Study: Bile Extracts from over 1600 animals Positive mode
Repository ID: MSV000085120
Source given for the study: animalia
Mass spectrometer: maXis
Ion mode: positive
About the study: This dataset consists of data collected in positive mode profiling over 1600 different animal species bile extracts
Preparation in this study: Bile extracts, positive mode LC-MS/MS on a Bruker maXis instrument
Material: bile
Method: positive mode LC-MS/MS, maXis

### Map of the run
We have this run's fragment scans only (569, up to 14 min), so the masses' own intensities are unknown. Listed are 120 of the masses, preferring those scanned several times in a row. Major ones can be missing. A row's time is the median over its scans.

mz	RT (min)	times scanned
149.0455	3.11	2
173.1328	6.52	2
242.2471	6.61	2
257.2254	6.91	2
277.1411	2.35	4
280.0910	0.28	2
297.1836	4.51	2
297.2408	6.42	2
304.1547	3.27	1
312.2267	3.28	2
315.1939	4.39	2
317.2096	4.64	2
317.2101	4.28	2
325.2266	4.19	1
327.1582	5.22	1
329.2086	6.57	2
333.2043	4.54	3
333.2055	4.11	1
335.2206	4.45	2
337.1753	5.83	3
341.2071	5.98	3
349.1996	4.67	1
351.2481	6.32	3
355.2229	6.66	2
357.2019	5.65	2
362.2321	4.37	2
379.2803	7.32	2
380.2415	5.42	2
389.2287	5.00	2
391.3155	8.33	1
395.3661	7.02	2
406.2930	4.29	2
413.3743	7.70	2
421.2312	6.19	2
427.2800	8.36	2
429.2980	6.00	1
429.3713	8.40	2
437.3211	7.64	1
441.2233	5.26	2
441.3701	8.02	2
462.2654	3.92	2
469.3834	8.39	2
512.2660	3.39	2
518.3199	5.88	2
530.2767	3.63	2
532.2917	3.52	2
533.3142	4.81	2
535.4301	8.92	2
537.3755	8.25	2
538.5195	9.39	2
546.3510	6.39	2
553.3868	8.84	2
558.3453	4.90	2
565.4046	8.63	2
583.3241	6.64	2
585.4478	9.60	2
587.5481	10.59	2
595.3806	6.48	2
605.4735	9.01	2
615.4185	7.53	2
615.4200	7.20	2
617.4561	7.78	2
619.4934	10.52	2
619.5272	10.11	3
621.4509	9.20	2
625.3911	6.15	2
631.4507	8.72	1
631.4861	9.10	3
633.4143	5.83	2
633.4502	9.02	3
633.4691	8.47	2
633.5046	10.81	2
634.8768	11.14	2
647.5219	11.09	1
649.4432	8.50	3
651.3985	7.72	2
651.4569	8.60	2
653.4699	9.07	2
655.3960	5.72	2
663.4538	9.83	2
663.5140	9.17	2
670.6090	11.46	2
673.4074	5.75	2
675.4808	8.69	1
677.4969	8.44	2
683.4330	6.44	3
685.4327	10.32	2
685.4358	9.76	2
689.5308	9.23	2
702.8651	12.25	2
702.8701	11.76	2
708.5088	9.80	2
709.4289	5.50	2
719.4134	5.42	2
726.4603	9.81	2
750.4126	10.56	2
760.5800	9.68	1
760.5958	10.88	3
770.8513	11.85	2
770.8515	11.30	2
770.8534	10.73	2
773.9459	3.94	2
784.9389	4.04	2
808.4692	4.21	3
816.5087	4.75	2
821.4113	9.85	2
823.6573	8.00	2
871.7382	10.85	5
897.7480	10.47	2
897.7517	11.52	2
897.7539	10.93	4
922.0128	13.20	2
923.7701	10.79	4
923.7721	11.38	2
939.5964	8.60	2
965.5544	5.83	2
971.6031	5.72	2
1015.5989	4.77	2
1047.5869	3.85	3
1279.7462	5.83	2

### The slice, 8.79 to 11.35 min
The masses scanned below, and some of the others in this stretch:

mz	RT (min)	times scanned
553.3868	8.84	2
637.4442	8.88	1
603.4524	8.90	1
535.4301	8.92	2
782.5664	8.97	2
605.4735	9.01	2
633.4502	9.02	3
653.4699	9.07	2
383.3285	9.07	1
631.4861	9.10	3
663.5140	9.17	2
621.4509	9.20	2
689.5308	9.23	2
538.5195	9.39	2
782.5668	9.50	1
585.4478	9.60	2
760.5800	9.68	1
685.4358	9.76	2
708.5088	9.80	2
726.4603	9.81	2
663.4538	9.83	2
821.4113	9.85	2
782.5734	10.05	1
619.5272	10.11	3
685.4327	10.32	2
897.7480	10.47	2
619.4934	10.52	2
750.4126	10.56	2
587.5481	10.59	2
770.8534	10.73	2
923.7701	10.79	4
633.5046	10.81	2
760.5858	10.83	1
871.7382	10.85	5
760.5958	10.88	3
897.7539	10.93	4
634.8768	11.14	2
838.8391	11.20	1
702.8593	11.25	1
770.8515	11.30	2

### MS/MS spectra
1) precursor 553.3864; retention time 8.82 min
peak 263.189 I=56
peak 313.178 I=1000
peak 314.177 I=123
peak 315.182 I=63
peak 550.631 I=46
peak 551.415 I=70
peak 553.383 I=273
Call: Best ion formula, uncertain: C30H58NaO5S+. Another ion of the same compound would help confirm this.

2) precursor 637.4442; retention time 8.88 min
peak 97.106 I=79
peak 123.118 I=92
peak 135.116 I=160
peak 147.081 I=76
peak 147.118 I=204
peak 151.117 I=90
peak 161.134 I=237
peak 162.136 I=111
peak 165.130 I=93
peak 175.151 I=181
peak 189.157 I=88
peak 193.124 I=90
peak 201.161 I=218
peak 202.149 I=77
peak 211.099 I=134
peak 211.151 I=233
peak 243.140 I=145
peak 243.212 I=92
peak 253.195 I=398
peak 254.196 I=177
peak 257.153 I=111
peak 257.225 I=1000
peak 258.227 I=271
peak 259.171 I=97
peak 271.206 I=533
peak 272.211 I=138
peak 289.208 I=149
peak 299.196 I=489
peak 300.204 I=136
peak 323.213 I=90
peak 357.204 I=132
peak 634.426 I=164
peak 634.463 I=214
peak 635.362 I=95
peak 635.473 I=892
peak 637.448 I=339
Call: By mass alone: 135.116 C10H15+, 123.118 C9H15+.

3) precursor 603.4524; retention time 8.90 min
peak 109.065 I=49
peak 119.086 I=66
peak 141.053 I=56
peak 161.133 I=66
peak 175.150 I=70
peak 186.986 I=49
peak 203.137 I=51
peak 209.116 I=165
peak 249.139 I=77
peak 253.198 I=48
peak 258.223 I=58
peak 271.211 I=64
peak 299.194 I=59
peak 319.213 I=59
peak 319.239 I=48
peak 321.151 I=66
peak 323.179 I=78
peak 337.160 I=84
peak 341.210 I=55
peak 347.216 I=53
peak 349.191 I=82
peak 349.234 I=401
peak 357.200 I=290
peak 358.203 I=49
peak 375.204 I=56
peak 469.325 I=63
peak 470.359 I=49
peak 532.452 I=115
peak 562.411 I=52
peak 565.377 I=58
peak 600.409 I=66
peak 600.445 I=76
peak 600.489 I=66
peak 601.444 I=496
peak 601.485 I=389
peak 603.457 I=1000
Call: By mass alone: 161.133 C12H17+, 119.086 C9H11+.

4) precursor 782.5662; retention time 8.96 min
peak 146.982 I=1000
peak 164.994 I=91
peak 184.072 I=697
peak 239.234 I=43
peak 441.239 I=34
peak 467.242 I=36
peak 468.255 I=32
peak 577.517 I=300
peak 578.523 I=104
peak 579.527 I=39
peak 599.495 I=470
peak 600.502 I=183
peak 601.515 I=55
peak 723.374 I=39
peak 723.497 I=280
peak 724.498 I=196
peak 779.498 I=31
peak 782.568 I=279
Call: C42H82NNaO8P+; most likely C42H82NO8P as [M+Na]+. No structure assigned.
Peak formulas, by exact mass: 782.568 = C42H82NNaO8P+ (precursor); 723.497 = C39H73NaO8P+; 146.982 = C2H5NaO4P+

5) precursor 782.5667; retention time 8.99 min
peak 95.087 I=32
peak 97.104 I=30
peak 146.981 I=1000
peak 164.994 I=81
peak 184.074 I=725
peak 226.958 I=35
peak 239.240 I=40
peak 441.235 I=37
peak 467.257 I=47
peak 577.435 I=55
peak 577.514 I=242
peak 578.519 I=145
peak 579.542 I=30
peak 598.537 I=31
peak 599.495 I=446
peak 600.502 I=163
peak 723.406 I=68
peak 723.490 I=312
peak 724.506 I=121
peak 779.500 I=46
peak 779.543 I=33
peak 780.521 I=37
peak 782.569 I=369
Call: C42H82NNaO8P+; most likely C42H82NO8P as [M+Na]+. No structure assigned. Likely class: Glycerophospholipids.
Peak formulas, by exact mass: 782.569 = C42H82NNaO8P+ (precursor); 723.490 = C39H73NaO8P+; 577.435 = C33H63NaO4P+; 146.981 = C2H5NaO4P+

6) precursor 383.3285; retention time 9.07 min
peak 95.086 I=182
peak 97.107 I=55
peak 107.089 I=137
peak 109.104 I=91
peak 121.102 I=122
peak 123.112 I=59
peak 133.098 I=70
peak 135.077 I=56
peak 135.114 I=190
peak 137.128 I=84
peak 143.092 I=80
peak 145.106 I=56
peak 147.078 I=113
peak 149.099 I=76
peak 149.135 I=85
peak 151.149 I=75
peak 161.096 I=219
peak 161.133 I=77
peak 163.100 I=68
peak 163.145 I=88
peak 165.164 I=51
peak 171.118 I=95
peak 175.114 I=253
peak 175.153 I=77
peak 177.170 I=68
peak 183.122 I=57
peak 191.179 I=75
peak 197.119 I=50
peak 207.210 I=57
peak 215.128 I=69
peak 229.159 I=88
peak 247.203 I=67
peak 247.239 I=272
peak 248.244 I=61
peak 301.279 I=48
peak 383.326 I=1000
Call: By mass alone: 165.164 C12H21+, 161.133 C12H17+, 151.149 C11H19+, 143.092 C5H11N4O+, 95.086 C7H11+.

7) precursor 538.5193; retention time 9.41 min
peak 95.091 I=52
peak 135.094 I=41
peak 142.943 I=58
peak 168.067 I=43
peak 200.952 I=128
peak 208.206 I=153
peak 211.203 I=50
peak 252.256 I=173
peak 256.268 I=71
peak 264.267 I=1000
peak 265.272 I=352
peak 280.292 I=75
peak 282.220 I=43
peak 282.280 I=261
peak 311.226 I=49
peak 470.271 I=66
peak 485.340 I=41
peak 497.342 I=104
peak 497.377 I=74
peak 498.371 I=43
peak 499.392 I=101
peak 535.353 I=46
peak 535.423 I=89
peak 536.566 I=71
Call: The fragments point to ceramide: Cer 18:1;O2/16:0, C34H67NO3, [M+H]+.
Peak formulas, by exact mass: 282.280 = C18H36NO+; 264.267 = C18H34N+; 208.206 = C14H26N+

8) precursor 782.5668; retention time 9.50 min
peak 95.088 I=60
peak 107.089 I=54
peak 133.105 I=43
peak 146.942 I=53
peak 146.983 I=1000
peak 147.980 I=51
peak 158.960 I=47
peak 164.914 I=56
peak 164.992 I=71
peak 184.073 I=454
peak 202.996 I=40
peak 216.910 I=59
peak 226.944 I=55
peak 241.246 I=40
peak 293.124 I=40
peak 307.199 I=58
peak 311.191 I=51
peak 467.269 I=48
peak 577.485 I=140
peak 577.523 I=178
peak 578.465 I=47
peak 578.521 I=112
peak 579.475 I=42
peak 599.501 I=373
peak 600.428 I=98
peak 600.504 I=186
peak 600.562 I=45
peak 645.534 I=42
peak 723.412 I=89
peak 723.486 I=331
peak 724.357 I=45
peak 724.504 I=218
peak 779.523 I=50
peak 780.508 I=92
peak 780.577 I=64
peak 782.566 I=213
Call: C42H82NNaO8P+; most likely C42H82NO8P as [M+Na]+. No structure assigned.
Peak formulas, by exact mass: 782.566 = C42H82NNaO8P+ (precursor); 164.992 = C2H7NaO5P+; 147.980 = C3H3NO4P+; 146.983 = C4H4O4P+

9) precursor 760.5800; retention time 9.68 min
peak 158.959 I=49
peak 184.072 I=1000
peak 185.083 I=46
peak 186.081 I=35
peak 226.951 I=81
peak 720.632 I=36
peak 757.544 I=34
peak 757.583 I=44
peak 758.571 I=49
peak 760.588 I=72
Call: Level 3: PC 34:1 | C42H82NO8P | [M+H]+.
Peak formulas, by exact mass: 760.588 = C42H83NO8P+ (precursor); 184.072 = C5H15NO4P+

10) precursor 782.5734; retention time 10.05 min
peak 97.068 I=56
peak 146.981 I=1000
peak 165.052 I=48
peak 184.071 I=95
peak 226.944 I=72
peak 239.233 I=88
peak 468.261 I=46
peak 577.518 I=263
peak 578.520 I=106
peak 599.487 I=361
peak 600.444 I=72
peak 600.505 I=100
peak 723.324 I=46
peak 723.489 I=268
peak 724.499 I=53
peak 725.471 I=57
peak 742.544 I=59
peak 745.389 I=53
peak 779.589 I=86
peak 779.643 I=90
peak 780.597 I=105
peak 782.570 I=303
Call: Best ion formula, uncertain: C44H81NO8P+. This scan alone may not settle the call.

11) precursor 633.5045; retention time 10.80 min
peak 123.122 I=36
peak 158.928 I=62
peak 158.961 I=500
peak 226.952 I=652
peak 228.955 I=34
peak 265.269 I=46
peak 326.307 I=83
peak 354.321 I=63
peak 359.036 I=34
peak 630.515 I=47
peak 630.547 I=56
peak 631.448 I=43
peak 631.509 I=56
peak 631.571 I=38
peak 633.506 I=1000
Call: Likely inorganic or metal-containing ion. This scan alone may not settle the call.

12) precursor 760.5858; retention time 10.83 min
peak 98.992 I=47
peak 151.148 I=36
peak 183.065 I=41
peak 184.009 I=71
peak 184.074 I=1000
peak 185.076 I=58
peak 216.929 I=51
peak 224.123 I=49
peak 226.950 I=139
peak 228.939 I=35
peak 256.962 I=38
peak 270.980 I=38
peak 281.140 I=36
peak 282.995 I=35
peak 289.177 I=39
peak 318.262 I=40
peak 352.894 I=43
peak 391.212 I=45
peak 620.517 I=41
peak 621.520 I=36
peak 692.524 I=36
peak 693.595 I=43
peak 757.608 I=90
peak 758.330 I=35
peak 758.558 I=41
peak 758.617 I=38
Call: Level 3: PC 34:1 | C42H82NO8P | [M+H]+.
Peak formulas, by exact mass: 184.074 = C5H15NO4P+; 183.065 = C9H11O4+

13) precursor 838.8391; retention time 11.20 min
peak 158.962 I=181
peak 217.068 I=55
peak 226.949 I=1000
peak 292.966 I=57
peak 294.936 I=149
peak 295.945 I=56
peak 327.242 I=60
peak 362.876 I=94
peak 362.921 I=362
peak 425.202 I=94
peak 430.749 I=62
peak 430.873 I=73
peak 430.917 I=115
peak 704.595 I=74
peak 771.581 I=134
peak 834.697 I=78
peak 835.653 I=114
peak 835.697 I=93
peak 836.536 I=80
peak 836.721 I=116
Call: Likely salt cluster ion.

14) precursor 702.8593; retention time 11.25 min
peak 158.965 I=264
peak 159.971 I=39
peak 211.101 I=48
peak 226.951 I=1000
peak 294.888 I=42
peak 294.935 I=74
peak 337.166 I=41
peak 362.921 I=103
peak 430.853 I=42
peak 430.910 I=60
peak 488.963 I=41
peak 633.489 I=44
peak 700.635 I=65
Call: Likely salt cluster ion. This scan alone may not settle the call.

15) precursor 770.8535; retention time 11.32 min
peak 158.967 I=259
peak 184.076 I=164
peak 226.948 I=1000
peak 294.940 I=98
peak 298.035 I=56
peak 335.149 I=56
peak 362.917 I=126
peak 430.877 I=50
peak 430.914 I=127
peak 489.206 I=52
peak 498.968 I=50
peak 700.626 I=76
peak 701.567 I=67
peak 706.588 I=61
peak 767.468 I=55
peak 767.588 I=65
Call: Likely salt cluster ion.

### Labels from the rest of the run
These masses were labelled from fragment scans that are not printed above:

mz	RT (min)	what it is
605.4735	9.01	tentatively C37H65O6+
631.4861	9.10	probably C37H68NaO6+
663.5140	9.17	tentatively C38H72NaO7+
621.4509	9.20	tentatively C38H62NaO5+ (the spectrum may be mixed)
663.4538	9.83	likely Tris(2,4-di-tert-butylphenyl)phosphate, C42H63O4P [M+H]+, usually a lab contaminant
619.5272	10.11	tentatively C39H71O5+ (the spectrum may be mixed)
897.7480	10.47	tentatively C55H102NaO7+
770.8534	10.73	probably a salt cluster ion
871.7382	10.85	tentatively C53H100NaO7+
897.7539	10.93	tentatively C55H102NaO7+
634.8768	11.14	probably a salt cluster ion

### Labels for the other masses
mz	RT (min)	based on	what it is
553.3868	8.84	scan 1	tentatively C30H58NaO5S+
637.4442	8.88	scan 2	unknown
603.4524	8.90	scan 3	unknown
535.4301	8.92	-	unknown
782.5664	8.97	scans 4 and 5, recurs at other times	probably C42H82NO8P [M+Na]+ (perhaps background, or a peak's tail)
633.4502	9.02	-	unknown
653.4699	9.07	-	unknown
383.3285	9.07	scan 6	unknown
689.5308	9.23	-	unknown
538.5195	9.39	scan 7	Cer 18:1;O2/16:0, C34H67NO3 [M+H]+
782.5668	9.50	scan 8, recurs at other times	probably C42H82NO8P [M+Na]+ (perhaps background, or a peak's tail)
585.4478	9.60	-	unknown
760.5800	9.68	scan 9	PC 34:1, C42H82NO8P [M+H]+
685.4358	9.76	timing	probably [M+Na]+ of the molecule that gives 663.4538 (likely Tris(2,4-di-tert-butylphenyl)phosphate), usually a lab contaminant
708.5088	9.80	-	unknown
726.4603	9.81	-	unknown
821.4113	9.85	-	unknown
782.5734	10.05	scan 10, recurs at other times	tentatively C44H81NO8P+ (perhaps background, or a peak's tail)
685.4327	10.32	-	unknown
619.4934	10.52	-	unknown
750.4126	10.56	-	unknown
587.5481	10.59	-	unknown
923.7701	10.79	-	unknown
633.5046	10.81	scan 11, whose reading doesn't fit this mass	unknown
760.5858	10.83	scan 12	PC 34:1, C42H82NO8P [M+H]+
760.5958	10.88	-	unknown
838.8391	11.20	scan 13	probably a salt cluster ion
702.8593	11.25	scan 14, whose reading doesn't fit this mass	unknown
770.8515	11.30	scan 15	probably a salt cluster ion

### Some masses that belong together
- At 9.83 min, 2 masses probably come from one molecule, likely Tris(2,4-di-tert-butylphenyl)phosphate (C42H63O4P), usually a lab contaminant: 663.4538 [M+H]+ and 685.4358 [M+Na]+.